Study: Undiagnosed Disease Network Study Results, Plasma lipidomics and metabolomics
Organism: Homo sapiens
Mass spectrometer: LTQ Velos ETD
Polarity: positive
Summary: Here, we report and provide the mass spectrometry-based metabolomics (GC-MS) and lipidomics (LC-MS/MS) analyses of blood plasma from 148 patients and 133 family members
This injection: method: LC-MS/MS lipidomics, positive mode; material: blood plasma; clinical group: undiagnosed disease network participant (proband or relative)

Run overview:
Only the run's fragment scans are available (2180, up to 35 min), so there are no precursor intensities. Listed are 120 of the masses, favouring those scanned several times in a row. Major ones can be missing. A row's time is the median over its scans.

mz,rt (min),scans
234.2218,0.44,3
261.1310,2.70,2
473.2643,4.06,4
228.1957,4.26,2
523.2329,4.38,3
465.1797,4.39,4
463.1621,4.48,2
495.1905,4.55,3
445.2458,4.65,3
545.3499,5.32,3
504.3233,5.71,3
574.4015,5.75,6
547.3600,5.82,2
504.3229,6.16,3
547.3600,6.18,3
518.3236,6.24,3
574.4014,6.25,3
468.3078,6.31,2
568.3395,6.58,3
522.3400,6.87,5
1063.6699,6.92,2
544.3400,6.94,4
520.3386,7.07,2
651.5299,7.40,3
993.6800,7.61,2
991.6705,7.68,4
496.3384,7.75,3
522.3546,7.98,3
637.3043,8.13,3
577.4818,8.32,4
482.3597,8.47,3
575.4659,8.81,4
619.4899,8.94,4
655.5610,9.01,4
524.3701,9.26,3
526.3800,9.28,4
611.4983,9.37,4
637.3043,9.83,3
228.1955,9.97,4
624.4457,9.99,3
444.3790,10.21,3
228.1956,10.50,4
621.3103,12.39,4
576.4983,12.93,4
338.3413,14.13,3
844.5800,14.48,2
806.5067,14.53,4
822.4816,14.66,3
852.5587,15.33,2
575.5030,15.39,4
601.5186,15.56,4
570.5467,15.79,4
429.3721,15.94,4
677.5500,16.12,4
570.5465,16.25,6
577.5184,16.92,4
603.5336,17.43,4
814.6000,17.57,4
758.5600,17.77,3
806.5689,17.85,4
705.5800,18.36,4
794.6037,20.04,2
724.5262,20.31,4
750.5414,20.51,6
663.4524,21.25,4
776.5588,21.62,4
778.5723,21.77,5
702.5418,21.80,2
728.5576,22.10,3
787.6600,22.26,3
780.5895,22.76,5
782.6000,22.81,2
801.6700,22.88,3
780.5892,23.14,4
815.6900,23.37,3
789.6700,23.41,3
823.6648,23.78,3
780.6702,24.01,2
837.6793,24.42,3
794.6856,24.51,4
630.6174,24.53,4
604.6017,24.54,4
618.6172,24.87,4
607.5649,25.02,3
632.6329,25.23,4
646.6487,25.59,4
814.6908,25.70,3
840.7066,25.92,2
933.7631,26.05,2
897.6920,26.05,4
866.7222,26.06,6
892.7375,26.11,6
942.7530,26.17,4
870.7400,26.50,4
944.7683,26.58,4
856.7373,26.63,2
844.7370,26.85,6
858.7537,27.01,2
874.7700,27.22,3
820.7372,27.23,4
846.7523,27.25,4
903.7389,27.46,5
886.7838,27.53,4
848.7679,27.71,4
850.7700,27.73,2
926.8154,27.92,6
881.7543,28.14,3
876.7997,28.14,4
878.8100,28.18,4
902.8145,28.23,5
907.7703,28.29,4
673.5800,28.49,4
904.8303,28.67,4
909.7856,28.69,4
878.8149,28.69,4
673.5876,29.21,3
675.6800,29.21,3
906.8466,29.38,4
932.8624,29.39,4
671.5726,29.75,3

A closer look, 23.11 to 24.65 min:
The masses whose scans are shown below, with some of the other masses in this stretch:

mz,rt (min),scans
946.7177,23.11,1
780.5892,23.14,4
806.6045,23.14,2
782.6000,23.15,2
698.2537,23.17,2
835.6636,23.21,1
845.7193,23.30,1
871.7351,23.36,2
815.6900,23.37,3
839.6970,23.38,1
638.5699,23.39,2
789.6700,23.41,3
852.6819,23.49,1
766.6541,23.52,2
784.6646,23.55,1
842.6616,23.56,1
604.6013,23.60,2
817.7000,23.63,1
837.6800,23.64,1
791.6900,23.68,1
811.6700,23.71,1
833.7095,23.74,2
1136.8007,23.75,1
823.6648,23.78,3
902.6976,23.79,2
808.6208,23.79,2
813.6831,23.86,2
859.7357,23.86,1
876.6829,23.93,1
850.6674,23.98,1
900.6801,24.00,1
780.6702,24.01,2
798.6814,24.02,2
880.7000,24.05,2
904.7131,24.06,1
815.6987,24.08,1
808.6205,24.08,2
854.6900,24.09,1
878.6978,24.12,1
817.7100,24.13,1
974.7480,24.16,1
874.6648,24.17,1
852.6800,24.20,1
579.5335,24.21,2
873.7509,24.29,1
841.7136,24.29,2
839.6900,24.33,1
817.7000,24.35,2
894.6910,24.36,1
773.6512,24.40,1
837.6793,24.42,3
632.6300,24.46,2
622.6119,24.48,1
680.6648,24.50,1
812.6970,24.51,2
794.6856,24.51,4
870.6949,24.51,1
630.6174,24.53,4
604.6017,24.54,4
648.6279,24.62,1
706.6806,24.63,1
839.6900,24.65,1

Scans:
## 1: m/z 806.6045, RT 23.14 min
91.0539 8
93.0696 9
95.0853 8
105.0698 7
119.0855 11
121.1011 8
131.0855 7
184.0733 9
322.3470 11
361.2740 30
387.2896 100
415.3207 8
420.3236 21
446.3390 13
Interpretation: The ion is C47H85NO7P+. Confidence 0.97.
Assigned peaks:
  m/z 91.0539 C7H7+
  m/z 93.0696 C7H9+
  m/z 95.0853 C7H11+
  m/z 105.0698 C8H9+
  m/z 119.0855 C9H11+
  m/z 121.1011 C9H13+
  m/z 131.0855 C10H11+
  m/z 184.0733 C5H15NO4P+
  m/z 322.3470 C22H44N+
  m/z 361.2740 C23H37O3+
  m/z 387.2896 C25H39O3+
  m/z 415.3207 C27H43O3+
  m/z 420.3236 C22H47NO4P+
  m/z 446.3390 C24H49NO4P+

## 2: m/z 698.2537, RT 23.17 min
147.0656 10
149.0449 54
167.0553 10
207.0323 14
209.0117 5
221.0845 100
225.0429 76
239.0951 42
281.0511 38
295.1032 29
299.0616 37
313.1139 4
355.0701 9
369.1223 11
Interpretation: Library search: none. No formula scored well. Fragments with one fitting formula: 149.0449 C5H9O5+, 147.0656 C6H11O4+.

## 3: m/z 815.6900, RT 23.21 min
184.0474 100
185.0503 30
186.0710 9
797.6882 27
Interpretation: Best ion formula, uncertain: C47H94N2O6P+. The selected precursor is its M+2 isotope peak.

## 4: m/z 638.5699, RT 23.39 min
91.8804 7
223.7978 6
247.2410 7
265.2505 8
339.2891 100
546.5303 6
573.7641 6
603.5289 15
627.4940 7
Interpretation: Best ion formula, uncertain: C39H76NO5+.
Assigned peaks:
  m/z 247.2410 C18H31+
  m/z 339.2891 C21H39O3+

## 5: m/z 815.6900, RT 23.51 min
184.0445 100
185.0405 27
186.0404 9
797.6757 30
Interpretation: Tentatively the lipid SM 42:2;O2 (C47H93N2O6P, [M+H]+). The selected precursor is its M+2 isotope peak. Confidence 0.67.

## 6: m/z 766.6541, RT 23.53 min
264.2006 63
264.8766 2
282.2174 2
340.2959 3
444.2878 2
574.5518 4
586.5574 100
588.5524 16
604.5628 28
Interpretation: The ion is C46H88NO7+. A better scan would help confirm this.

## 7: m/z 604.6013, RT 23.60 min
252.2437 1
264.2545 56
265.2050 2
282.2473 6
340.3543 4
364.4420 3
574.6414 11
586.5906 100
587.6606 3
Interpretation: Likely the lipid Cer 40:1;O2 (C40H79NO3, [M+H-H2O]+). A better scan would help confirm this. Confidence 0.71.
Assigned peaks:
  m/z 586.5906 C40H76NO+

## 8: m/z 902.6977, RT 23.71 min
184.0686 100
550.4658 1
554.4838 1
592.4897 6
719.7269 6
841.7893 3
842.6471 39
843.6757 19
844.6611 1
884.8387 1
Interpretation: Best ion formula, uncertain: C54H97NO7P+. Some main peaks are unassigned, so the spectrum may be mixed.

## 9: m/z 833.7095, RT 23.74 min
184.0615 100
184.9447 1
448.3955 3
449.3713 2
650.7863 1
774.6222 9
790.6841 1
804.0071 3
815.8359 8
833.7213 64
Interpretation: Best ion formula, uncertain: C47H98N2O7P+. This ion alone may not settle the call. Confidence 0.67.

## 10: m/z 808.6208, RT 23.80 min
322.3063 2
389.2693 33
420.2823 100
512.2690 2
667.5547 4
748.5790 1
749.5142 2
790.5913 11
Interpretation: The ion is C47H87NO7P+. A better scan would help confirm this. Confidence 0.98.
Assigned peaks:
  m/z 389.2693 C24H37O4+

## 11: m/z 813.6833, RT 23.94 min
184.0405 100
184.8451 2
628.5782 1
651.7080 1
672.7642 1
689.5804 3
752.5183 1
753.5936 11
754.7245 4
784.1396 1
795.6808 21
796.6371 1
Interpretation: Ion C47H94N2O6P+, likely [M+H]+ of C47H93N2O6P; structure open. Confidence 0.81. Class: Sphingolipids.

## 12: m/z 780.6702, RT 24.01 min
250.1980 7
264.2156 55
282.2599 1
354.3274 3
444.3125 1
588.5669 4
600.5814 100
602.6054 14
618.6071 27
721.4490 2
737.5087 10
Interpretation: The ion is C47H90NO7+. A better scan would help confirm this.

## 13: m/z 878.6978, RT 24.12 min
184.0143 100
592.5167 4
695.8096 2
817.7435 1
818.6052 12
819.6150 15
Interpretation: Best ion formula, uncertain: C52H97NO7P+. A better scan would help confirm this.

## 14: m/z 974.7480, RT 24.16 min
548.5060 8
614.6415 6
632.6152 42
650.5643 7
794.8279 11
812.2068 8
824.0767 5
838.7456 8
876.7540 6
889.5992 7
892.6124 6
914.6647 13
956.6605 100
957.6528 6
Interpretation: Best ion formula, uncertain: C54H104NO13+. A better scan would help confirm this. Some main peaks are unassigned, so the spectrum may be mixed.

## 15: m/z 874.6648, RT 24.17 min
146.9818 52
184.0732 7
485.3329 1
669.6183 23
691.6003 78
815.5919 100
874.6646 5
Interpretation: Likely the lipid PC O-42:4 (C50H94NO7P, [M+Na]+). This ion alone may not settle the call. Confidence 0.71.
Assigned peaks:
  m/z 146.9818 C2H5NaO4P+
  m/z 669.6183 C45H81O3+
  m/z 815.5919 C47H85NaO7P+
  m/z 874.6646 precursor

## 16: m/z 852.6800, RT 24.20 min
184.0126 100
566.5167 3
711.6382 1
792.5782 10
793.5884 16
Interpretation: Comes out with scan 15, and together they fit one molecule, C50H94NO7P, as [M+Na]+ there and [M+H]+ here. The ion is then C50H95NO7P+.

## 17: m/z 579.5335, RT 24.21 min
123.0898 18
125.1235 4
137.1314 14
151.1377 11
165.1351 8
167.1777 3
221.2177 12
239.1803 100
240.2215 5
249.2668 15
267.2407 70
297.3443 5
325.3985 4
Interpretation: The ion is C37H71O4+. A better scan would help confirm this.

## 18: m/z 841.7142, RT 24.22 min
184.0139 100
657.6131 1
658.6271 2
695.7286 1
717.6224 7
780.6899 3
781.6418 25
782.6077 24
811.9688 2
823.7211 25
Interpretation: Likely the lipid SM 44:2;O2 (C49H97N2O6P, [M+H]+). A better scan would help confirm this. Confidence 0.78.

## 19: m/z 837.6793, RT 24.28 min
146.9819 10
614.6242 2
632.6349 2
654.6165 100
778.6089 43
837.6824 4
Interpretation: Likely the lipid SM 42:1;O2 (C47H95N2O6P, [M+Na]+). Confidence 0.83.
Assigned peaks:
  m/z 146.9819 C2H5NaO4P+
  m/z 778.6089 C44H86NNaO6P+
  m/z 837.6824 precursor

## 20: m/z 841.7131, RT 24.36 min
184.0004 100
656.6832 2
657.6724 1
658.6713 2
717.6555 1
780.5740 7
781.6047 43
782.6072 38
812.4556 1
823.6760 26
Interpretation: Best ion formula, uncertain: C49H98N2O6P+. A better scan would help confirm this.

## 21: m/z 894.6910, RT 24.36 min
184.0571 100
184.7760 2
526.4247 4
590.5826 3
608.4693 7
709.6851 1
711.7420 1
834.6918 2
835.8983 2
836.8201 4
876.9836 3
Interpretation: Best ion formula, uncertain: C52H97NO8P+. A better scan would help confirm this.

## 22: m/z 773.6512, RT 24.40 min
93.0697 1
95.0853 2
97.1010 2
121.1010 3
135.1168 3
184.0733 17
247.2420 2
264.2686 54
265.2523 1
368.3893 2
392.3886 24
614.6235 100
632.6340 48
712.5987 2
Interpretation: The ion is C44H90N2O6P+. Confidence 1.00. Class: Organic phosphoric acids and derivatives.
Assigned peaks:
  m/z 184.0733 C5H15NO4P+
  m/z 264.2686 C18H34N+
  m/z 392.3886 C26H50NO+
  m/z 614.6235 C42H80NO+
  m/z 632.6340 C42H82NO2+

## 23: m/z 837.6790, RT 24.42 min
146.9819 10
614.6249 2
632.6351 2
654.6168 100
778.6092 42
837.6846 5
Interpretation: Likely the lipid SM 42:1;O2 (C47H95N2O6P, [M+Na]+). Confidence 0.83.
Assigned peaks:
  m/z 146.9819 C2H5NaO4P+
  m/z 778.6092 C44H86NNaO6P+
  m/z 837.6846 precursor

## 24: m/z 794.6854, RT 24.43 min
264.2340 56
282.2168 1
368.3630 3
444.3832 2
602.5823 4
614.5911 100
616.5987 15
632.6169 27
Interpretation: The ion is C48H92NO7+. A better scan would help confirm this.

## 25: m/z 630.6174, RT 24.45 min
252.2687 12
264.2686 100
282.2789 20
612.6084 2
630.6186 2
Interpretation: Tentatively the lipid Cer 42:2;O2 (C42H81NO3, [M+H-H2O]+). Confidence 0.67.
Assigned peaks:
  m/z 252.2687 C17H34N+
  m/z 264.2686 C18H34N+
  m/z 282.2789 C18H36NO+
  m/z 630.6186 precursor

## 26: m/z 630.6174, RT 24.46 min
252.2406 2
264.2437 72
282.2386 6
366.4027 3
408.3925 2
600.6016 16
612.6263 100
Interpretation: Best ion formula, uncertain: C42H80NO2+. A better scan would help confirm this. Some main peaks are unassigned, so the spectrum may be mixed.

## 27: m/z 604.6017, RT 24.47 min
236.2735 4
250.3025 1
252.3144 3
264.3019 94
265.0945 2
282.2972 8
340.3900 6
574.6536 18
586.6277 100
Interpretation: Best ion formula, uncertain: C40H78NO2+. A better scan would help confirm this. Some main peaks are unassigned, so the spectrum may be mixed.

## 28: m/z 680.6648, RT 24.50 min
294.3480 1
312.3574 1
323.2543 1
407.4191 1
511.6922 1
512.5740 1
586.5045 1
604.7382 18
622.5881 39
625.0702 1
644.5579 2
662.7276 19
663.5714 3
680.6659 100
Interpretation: Reads as inorganic or metal-containing ion. Confidence 0.65.

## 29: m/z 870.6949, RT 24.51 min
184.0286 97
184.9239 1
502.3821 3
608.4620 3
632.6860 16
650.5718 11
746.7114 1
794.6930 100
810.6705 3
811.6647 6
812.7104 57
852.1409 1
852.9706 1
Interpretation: Tentatively the lipid PC 42:2 (C50H97NO8P, [M]+). A better scan would help confirm this. Confidence 0.68.
Assigned peaks:
  m/z 184.0286 C8H9O3P+•
  m/z 650.5718 C40H76NO5+

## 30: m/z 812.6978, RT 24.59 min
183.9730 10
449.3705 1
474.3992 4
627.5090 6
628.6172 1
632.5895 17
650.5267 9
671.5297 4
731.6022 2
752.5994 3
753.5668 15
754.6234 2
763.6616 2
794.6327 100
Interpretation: Best ion formula, uncertain: C48H94NO8+. A better scan would help confirm this. Some main peaks are unassigned, so the spectrum may be mixed.

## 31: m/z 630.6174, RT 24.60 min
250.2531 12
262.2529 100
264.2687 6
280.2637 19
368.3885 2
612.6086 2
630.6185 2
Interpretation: The ion is C42H80NO2+. Confidence 1.00.
Assigned peaks:
  m/z 250.2531 C17H32N+
  m/z 262.2529 C18H32N+
  m/z 264.2687 C18H34N+
  m/z 280.2637 C18H34NO+
  m/z 630.6185 precursor

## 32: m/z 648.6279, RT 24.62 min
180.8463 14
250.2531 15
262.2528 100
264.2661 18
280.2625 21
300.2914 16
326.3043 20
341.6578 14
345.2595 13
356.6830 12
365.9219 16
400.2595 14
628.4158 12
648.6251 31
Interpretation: Lipid Cer 42:2;O2 (C42H81NO3, [M+H]+); chains and positions are not fixed.

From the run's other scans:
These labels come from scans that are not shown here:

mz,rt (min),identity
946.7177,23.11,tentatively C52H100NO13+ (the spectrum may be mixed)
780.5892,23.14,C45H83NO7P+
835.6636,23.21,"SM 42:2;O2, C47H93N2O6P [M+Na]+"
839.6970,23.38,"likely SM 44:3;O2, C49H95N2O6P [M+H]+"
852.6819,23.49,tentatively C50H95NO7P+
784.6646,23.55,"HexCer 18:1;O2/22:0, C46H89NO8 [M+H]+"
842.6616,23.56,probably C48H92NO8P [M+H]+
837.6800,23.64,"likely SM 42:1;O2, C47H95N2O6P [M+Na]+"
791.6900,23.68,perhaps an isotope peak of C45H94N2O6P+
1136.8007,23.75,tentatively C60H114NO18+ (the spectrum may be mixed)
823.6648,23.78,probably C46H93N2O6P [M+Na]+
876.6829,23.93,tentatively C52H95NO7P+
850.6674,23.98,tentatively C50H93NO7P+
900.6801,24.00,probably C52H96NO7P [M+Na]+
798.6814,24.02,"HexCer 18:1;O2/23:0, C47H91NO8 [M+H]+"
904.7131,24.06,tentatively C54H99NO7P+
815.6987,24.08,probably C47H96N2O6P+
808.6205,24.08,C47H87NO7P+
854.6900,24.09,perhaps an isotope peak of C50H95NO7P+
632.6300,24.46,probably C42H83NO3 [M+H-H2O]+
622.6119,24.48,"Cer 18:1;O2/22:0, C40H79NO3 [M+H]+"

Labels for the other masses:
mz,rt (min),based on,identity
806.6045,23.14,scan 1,C47H85NO7P+
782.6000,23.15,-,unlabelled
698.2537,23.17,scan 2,unlabelled
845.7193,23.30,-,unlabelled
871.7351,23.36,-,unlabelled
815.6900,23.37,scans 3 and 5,perhaps an isotope peak of C47H94N2O6P+
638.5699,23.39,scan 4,tentatively C39H76NO5+
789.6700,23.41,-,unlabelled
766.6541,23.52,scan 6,probably C46H88NO7+
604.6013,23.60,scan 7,"likely Cer 40:1;O2, C40H79NO3 [M+H-H2O]+"
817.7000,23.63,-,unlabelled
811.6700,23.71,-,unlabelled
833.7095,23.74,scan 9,tentatively C47H98N2O7P+
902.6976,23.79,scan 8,tentatively C54H97NO7P+ (the spectrum may be mixed)
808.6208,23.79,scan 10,probably C47H87NO7P+
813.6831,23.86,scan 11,probably C47H93N2O6P [M+H]+
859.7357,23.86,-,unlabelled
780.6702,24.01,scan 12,probably C47H90NO7+
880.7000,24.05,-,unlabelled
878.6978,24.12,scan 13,tentatively C52H97NO7P+
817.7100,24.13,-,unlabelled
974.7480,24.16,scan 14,tentatively C54H104NO13+ (the spectrum may be mixed)
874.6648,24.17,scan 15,"likely PC O-42:4, C50H94NO7P [M+Na]+"
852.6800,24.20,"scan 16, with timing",probably [M+H]+ of the molecule that gives 874.6648 (likely PC O-42:4)
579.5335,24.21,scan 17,probably C37H71O4+
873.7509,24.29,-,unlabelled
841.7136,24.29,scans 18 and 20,"likely SM 44:2;O2, C49H97N2O6P [M+H]+"
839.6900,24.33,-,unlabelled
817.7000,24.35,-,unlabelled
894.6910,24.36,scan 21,tentatively C52H97NO8P+
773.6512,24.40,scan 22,C44H90N2O6P+
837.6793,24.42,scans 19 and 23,"likely SM 42:1;O2, C47H95N2O6P [M+Na]+"
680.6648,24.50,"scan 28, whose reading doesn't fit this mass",unlabelled
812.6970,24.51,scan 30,tentatively C48H94NO8+ (the spectrum may be mixed)
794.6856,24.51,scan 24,probably C48H92NO7+
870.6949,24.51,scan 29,"tentatively PC 42:2, C50H97NO8P [M]+"
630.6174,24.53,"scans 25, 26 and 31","tentatively Cer 42:2;O2, C42H81NO3 [M+H-H2O]+"
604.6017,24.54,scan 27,tentatively C40H78NO2+ (the spectrum may be mixed)
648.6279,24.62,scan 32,"likely Cer 42:2;O2, C42H81NO3 [M+H]+"
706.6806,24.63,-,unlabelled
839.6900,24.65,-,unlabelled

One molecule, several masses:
- At 24.17 min, 2 masses probably come from one molecule, likely PC O-42:4 (C50H94NO7P): 874.6648 [M+Na]+ and 852.6800 [M+H]+.